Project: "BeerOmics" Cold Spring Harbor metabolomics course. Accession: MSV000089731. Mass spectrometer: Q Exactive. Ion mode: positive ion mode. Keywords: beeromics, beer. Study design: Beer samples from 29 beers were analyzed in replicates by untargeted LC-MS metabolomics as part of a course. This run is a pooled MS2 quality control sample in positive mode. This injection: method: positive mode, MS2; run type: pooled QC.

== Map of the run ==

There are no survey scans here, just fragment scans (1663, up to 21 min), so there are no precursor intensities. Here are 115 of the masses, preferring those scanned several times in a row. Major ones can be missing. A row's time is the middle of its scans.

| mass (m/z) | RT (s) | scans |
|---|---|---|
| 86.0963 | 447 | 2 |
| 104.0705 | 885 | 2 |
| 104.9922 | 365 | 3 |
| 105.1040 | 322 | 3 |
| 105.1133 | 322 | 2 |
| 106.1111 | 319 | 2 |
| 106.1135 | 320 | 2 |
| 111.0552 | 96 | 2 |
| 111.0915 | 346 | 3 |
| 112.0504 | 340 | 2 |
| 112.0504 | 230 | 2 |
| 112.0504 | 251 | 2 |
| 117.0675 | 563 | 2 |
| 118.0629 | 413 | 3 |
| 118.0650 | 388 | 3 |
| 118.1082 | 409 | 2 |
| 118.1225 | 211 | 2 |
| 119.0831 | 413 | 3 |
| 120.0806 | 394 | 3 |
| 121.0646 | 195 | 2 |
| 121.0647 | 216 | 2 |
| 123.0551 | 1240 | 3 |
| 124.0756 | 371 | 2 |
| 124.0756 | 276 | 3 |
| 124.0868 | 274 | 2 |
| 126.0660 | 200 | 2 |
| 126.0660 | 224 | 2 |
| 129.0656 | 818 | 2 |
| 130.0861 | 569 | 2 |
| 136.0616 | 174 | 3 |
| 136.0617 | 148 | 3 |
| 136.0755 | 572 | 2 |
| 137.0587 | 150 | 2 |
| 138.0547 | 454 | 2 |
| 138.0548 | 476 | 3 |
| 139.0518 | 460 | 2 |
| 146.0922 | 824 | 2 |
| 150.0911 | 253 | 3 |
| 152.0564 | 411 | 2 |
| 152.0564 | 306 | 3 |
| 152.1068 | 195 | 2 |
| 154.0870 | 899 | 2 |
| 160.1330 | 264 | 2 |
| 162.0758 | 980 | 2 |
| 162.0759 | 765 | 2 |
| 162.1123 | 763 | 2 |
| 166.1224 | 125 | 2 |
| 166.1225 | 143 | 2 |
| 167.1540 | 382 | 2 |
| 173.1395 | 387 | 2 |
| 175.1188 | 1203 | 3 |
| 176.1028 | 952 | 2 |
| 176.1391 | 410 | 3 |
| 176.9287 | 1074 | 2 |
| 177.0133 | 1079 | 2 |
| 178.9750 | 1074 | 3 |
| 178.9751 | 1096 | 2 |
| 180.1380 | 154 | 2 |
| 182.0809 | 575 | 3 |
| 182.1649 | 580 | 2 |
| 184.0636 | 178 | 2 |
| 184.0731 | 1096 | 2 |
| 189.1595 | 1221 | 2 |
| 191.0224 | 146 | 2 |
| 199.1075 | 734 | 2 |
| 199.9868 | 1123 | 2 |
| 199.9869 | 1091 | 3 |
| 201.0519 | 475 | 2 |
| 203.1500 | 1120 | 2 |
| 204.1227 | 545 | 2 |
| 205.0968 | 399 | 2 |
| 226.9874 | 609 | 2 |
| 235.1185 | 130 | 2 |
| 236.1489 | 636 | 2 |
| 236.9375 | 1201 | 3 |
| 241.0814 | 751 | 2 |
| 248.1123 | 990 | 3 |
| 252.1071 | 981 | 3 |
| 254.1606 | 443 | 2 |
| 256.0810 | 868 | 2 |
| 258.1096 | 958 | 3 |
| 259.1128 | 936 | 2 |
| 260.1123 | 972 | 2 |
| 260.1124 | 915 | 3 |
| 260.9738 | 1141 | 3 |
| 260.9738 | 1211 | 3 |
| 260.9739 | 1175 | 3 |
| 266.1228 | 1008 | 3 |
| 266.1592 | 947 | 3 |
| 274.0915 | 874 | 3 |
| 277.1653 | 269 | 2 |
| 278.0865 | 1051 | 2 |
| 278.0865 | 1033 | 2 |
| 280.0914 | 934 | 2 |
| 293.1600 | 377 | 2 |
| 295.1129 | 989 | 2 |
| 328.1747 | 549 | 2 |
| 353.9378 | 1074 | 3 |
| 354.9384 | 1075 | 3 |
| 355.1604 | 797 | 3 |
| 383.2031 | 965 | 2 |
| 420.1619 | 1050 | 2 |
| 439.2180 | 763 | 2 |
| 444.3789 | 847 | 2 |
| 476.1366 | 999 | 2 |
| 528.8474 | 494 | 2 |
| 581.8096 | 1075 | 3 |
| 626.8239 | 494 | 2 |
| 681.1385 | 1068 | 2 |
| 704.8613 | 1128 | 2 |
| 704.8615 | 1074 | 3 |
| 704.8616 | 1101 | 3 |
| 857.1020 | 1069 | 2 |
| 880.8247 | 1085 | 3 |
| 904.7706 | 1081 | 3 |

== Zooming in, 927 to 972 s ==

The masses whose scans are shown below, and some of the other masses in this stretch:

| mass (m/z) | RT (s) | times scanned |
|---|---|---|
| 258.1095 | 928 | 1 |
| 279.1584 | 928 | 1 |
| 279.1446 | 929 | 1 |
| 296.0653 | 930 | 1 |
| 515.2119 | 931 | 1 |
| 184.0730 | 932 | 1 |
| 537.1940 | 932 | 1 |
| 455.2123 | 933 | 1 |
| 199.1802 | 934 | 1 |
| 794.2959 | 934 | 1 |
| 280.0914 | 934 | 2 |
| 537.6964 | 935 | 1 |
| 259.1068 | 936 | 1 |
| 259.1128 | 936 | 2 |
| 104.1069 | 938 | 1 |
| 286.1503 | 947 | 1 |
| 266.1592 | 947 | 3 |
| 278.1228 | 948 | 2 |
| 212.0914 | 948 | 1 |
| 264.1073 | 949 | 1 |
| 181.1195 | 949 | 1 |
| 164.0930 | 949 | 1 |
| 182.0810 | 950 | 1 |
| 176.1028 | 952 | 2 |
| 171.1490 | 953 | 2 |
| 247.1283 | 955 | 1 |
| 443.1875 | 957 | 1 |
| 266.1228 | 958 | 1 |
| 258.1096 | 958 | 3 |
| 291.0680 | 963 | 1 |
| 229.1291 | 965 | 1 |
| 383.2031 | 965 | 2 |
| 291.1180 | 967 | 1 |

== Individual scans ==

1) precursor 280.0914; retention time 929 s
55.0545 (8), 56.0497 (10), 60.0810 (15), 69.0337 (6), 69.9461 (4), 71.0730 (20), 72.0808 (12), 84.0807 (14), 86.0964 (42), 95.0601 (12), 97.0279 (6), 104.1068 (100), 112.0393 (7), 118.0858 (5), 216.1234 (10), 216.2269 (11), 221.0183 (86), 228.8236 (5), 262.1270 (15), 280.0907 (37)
Glycero-3-phosphocholine, C[N+](C)(C)CCOP(=O)([O-])OCC(O)CO; C8H20NO6P, [M+Na]+. No standard was run. (p = 0.94). Likely class: Glycerophospholipids.
Annotated peaks:
- 55.0545 = C4H7+
- 56.0497 = C3H6N+
- 60.0810 = C3H10N+ protonated trimethylamine
- 69.0337 = C4H5O+
- 72.0808 = C4H10N+
- 84.0807 = C5H10N+
- 86.0964 = C5H12N+
- 97.0279 = C5H5O2+
- 104.1068 = C5H14NO+ choline
- 112.0393 = C5H6NO2+
- 118.0858 = C5H12NO2+
- 221.0183 = C5H11NaO6P+ (loss of C3H9N)
- 280.0907 = precursor
Possible structures for C8H20NO6P [M+Na]+ (probability):
- 94% Glycero-3-phosphocholine, C[N+](C)(C)CCOP(=O)([O-])OCC(O)CO
- 6% not listed

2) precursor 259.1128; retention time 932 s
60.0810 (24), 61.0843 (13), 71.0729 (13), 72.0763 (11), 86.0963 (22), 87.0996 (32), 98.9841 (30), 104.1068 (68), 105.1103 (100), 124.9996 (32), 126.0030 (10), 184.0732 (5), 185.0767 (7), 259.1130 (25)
Composition C8H21NO6P+; not identified further. (p = 0.97) Likely class: Glycerophospholipids. What was isolated is the M+1 isotope of that ion.

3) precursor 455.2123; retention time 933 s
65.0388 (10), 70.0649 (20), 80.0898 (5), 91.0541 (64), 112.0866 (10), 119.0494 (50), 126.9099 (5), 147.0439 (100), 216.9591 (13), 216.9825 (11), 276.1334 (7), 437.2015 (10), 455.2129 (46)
Fragments with one fitting formula: 112.0866 C5H10N3+, 91.0541 C7H7+, 70.0649 C4H8N+, 65.0388 C5H5+. Often a marker: 91.0541 (benzyl or tropylium), 70.0649 (proline immonium); isomers are possible. Formula candidates: C20H31N4O8+, score 0.20.

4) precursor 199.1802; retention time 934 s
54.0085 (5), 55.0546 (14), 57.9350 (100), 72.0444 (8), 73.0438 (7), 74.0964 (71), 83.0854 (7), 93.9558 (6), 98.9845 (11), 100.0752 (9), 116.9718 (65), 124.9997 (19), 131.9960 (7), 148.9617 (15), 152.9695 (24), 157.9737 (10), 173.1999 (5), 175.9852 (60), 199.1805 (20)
Tentative composition C11H23N2O+. This spectrum alone may not be enough to confirm it. Much of the strong signal is not assigned to this ion.

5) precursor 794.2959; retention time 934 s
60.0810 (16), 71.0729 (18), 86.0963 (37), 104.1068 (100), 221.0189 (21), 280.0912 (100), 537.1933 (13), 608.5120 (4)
Fragments with one fitting formula: 104.1068 C5H14NO+, 86.0963 C5H12N+, 60.0810 C3H10N+. Often a marker: 104.1068 (choline), 86.0963 (leucine or isoleucine immonium); isomers are possible.

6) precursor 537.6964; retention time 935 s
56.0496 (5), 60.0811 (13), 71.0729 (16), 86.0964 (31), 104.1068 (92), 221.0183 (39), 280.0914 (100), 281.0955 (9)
Fragments with one fitting formula: 104.1068 C5H14NO+, 86.0964 C5H12N+, 60.0811 C3H10N+. Often a marker: 104.1068 (choline), 86.0964 (leucine or isoleucine immonium); isomers are possible.

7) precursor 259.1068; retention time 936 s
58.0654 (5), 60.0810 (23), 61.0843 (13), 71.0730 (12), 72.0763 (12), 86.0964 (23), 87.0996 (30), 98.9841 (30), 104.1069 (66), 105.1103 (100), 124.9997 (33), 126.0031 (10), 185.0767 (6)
Fragments with one fitting formula: 104.1069 C5H14NO+, 86.0964 C5H12N+, 60.0810 C3H10N+. Often a marker: 104.1069 (choline); isomers are possible.

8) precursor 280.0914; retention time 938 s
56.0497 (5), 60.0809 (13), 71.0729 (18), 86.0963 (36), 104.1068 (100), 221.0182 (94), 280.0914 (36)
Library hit: Glycero-3-phosphocholine; C8H20NO6P; [M+Na]+; C[N+](C)(C)CCOP(=O)([O-])OCC(O)CO. (Lipids and lipid-like molecules / Glycerophospholipids).
Annotated peaks:
- 60.0809 = C3H10N+ protonated trimethylamine
- 86.0963 = C5H12N+
- 104.1068 = C5H14NO+ choline
- 221.0182 = C5H11NaO6P+ (loss of C3H9N)
- 280.0914 = precursor

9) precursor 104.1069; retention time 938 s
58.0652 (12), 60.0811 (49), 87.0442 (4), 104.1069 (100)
Composition C5H14NO+; not identified further. (p = 1.00). Likely class: Organonitrogen compounds. Possibly formed in the source.
Annotated peaks:
- 58.0652 = C3H8N+ (loss of C2H6O)
- 60.0811 = C3H10N+ (loss of C2H4O)
- 104.1069 = precursor

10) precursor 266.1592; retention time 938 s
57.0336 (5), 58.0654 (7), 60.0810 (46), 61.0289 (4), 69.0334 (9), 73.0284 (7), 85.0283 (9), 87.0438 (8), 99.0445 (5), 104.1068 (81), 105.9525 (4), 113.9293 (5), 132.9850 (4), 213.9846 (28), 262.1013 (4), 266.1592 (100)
C11H24NO6+; most likely C11H24NO6 as [M]+. No structure assigned. (p = 0.93).
Annotated peaks:
- 57.0336 = C3H5O+
- 58.0654 = C3H8N+
- 60.0810 = C3H10N+
- 61.0289 = C2H5O2+
- 69.0334 = C4H5O+
- 73.0284 = C3H5O2+
- 85.0283 = C4H5O2+
- 87.0438 = C4H7O2+
- 99.0445 = C5H7O2+
- 104.1068 = C5H14NO+
- 266.1592 = precursor
Possible structures for C11H24NO6 [M]+ (probability):
- 49% C[N+](C)(C)CCOC1OC(CO)C(O)C(O)C1O
- 5% C[N+](C)(C)CCOC1(CO)OC(CO)C(O)C1O (in silico)
- 46% not listed

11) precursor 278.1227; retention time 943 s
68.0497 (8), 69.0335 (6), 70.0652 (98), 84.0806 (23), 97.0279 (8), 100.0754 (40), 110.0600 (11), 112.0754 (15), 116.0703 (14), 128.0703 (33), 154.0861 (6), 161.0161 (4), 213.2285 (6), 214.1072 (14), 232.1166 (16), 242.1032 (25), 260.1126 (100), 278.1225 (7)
C11H20NO7+; most likely C11H19NO7 as [M+H]+. No structure assigned. (p = 1.00).
Annotated peaks:
- 68.0497 = C4H6N+
- 69.0335 = C4H5O+
- 70.0652 = C4H8N+
- 84.0806 = C5H10N+
- 97.0279 = C5H5O2+
- 100.0754 = C5H10NO+
- 110.0600 = C6H8NO+
- 112.0754 = C6H10NO+
- 116.0703 = C5H10NO2+
- 128.0703 = C6H10NO2+
- 154.0861 = C8H12NO2+
- 214.1072 = C10H16NO4+ (loss of CH2O2 + H2O)
- 260.1126 = C11H18NO6+ (loss of H2O)
- 278.1225 = precursor
Possible structures for C11H19NO7 [M+H]+ (probability):
- 16% O=C(CN1CCCC1C(=O)O)C(O)C(O)C(O)CO
- 15% N-(1-Deoxy-1-fructosyl)proline, O=C(O)C1CCCN1CC1(O)OC(CO)C(O)C1O
- 9% O=C(O)C1CCCN1CC1(O)OCC(O)C(O)C1O
- 60% not listed

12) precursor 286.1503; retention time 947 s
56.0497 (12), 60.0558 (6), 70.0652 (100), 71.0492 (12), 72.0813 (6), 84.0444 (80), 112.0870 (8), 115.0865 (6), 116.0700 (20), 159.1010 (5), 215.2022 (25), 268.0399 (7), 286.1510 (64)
C11H20N5O4+; most likely C11H19N5O4 as [M+H]+. No structure assigned. (p = 0.75). Likely class: Carboxylic acids and derivatives.
Annotated peaks:
- 56.0497 = C3H6N+
- 70.0652 = C4H8N+
- 71.0492 = C4H7O+
- 72.0813 = C4H10N+
- 84.0444 = C4H6NO+
- 112.0870 = C5H10N3+
- 115.0865 = C5H11N2O+
- 116.0700 = C5H10NO2+
- 159.1010 = C8H15O3+
- 286.1510 = precursor

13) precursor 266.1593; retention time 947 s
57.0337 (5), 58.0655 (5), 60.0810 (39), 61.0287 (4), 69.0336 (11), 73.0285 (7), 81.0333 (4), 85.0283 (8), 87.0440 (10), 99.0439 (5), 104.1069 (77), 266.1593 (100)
Composition C11H24NO6+; not identified further. (p = 1.00). Likely class: Organooxygen compounds.
Annotated peaks:
- 57.0337 = C3H5O+
- 58.0655 = C3H8N+
- 60.0810 = C3H10N+
- 61.0287 = C2H5O2+
- 69.0336 = C4H5O+
- 73.0285 = C3H5O2+
- 81.0333 = C5H5O+
- 85.0283 = C4H5O2+
- 87.0440 = C4H7O2+
- 99.0439 = C5H7O2+
- 104.1069 = C5H14NO+
- 266.1593 = precursor

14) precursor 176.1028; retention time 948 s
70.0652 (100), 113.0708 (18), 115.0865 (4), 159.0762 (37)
Neutral formula C6H13N3O3 ([M+H]+); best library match Citrulline, SMILES NC(=O)NCCCC(N)C(=O)O. (Organic acids and derivatives / Carboxylic acids and derivatives).
Annotated peaks:
- 70.0652 = C4H8N+
- 113.0708 = C5H9N2O+ (loss of CH5NO2)
- 115.0865 = C5H11N2O+ (loss of CH3NO2)
- 159.0762 = C6H11N2O3+ (loss of NH3)

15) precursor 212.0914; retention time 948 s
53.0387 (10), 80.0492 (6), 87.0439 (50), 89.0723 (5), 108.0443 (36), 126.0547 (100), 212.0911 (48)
Composition C10H14NO4+; not identified further. (p = 0.99).
Annotated peaks:
- 53.0387 = C4H5+
- 80.0492 = C5H6N+
- 87.0439 = C4H7O2+
- 108.0443 = C6H6NO+
- 126.0547 = C6H8NO2+ (loss of C4H6O2)
- 212.0911 = precursor

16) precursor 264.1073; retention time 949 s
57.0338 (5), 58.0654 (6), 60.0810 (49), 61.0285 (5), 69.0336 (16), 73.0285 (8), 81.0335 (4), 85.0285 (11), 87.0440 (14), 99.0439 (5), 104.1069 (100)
Best formula C10H17NO7 as [M+H]+; not identified further.
Annotated peaks:
- 57.0338 = C3H5O+
- 58.0654 = C3H8N+
- 60.0810 = C3H10N+
- 61.0285 = C2H5O2+
- 69.0336 = C4H5O+
- 73.0285 = C3H5O2+
- 81.0335 = C5H5O+
- 85.0285 = C4H5O2+
- 87.0440 = C4H7O2+
- 99.0439 = C5H7O2+
- 104.1069 = C5H14NO+

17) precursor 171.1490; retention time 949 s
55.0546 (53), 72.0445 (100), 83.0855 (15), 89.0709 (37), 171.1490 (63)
C9H19N2O+; most likely C9H18N2O as [M+H]+. No structure assigned. (p = 0.98).
Annotated peaks:
- 55.0546 = C4H7+
- 72.0445 = C3H6NO+ (loss of C6H13N)
- 83.0855 = C6H11+ (loss of C3H8N2O)
- 89.0709 = C3H9N2O+ (loss of C6H10)
- 171.1490 = precursor
Possible structures for C9H18N2O [M+H]+ (probability):
- 26% 3-Cyclohexyl-1,1-dimethylurea, CN(C)C(=O)NC1CCCCC1
- 74% not listed

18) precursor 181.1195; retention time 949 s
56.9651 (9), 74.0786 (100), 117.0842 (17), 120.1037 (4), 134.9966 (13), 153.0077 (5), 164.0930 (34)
Precursor loses NH3 to 164.0930. Fragments with one fitting formula: 164.0930 C7H10N5+.

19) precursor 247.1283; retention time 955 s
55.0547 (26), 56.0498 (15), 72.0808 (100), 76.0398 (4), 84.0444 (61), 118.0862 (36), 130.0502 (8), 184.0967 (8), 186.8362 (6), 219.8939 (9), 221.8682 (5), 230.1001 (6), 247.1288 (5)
[M+H]+ of C10H18N2O5, probably gamma-glutamylvaline, CC(C)C(NC(=O)CCC(N)C(=O)O)C(=O)O. (p = 0.70). Likely class: Carboxylic acids and derivatives.
Annotated peaks:
- 55.0547 = C4H7+
- 56.0498 = C3H6N+
- 72.0808 = C4H10N+ valine immonium
- 76.0398 = C2H6NO2+
- 84.0444 = C4H6NO+
- 118.0862 = C5H12NO2+
- 130.0502 = C5H8NO3+
- 184.0967 = C9H14NO3+ (loss of CH5NO2)
- 247.1288 = precursor
Possible structures for C10H18N2O5 [M+H]+ (probability):
- 70% gamma-glutamylvaline, CC(C)C(NC(=O)CCC(N)C(=O)O)C(=O)O
- 4% 2-amino-5-[[(1S)-1-carboxybutyl]amino]-5-oxopentanoic acid, CCCC(NC(=O)CCC(N)C(=O)O)C(=O)O
- 26% not listed

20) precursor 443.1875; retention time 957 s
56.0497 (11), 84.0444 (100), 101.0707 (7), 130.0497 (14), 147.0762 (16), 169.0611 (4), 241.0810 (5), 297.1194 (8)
Fragments with one fitting formula: 147.0762 C5H11N2O3+, 130.0497 C5H8NO3+, 101.0707 C4H9N2O+, 84.0444 C4H6NO+, 56.0497 C3H6N+. Often a marker: 84.0444 (glutamate or glutamine fragment); isomers are possible.

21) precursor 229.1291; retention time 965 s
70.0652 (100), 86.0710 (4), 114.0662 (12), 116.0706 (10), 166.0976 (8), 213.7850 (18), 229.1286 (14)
[M+H]+ of C9H16N4O3, probably CC1NC(=NCCCC(N)C(=O)O)N=C1O. (p = 0.87). Likely class: Carboxylic acids and derivatives.
Annotated peaks:
- 70.0652 = C4H8N+
- 86.0710 = C3H8N3+
- 114.0662 = C4H8N3O+
- 116.0706 = C5H10NO2+
- 166.0976 = C8H12N3O+ (loss of CH5NO2)
- 229.1286 = precursor
Possible structures for C9H16N4O3 [M+H]+ (probability):
- 87% CC1NC(=NCCCC(N)C(=O)O)N=C1O
- 13% not listed

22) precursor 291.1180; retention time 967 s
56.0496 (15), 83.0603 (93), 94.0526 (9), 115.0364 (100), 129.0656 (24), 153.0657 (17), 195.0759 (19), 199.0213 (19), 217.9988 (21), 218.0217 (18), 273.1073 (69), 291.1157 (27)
Precursor loses H2O to 273.1073, C6H10O5 to 129.0656. Fragments with one fitting formula: 153.0657 C7H9N2O2+, 129.0656 C5H9N2O2+, 83.0603 C4H7N2+, 56.0496 C3H6N+.

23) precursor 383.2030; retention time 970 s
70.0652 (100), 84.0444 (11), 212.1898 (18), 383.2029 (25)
Tentatively PyroGlu-Pro-Arg, NC(N)=NCCCC(NC(=O)C1CCCN1C(=O)C1CCC(=O)N1)C(=O)O or a related isomer (C16H26N6O5, [M+H]+). (p = 0.57). Likely class: Polypeptides.
Annotated peaks:
- 70.0652 = C4H8N+
- 84.0444 = C4H6NO+
- 383.2029 = precursor

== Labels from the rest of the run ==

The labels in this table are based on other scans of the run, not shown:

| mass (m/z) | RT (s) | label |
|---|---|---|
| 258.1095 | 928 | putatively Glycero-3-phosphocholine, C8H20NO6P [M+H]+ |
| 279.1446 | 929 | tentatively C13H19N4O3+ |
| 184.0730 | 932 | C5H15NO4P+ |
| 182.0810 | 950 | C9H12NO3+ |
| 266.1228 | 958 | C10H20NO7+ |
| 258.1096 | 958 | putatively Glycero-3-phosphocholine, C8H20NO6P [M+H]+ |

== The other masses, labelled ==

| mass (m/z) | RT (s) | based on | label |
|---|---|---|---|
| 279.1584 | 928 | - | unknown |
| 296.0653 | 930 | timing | probably [M+K]+ of the molecule that gives 280.0914 (Glycero-3-phosphocholine) |
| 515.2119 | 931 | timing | probably [2M+H]+ of the molecule that gives 280.0914 (Glycero-3-phosphocholine) |
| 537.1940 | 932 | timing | probably [2M+Na]+ of the molecule that gives 280.0914 (Glycero-3-phosphocholine) |
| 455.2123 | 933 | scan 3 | unknown |
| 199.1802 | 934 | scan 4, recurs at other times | tentatively C11H23N2O+ (the spectrum may be mixed) (perhaps background, or a peak's tail) |
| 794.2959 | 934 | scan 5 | unknown |
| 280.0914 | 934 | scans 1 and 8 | Glycero-3-phosphocholine, C8H20NO6P [M+Na]+ |
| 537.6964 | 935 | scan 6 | unknown |
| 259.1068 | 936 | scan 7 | unknown |
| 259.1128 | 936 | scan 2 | perhaps an isotope peak of C8H21NO6P+ |
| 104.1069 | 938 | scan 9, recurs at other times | C5H14NO+ (perhaps background, or a peak's tail) |
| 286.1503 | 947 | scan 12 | probably C11H19N5O4 [M+H]+ |
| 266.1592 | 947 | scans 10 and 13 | probably C11H24NO6 [M]+ |
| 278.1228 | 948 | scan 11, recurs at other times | probably C11H19NO7 [M+H]+ (perhaps background, or a peak's tail) |
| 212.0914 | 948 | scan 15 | C10H14NO4+ |
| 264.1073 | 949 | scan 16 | probably C10H17NO7 [M+H]+ |
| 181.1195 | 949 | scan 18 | unknown |
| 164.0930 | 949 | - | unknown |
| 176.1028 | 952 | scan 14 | putatively Citrulline, C6H13N3O3 [M+H]+ |
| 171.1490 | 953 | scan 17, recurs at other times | probably C9H18N2O [M+H]+ (perhaps background, or a peak's tail) |
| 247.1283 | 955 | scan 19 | likely gamma-glutamylvaline, C10H18N2O5 [M+H]+ |
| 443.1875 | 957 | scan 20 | unknown |
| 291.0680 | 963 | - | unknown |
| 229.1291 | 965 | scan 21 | likely CC1NC(=NCCCC(N)C(=O)O)N=C1O, C9H16N4O3 [M+H]+ |
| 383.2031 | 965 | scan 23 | tentatively PyroGlu-Pro-Arg or an isomer, C16H26N6O5 [M+H]+ |
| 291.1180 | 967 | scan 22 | unknown |

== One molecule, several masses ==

- At 934 s, 4 masses probably come from one molecule, Glycero-3-phosphocholine (C8H20NO6P): 280.0914 [M+Na]+, 296.0653 [M+K]+, 515.2119 [2M+H]+ and 537.1940 [2M+Na]+.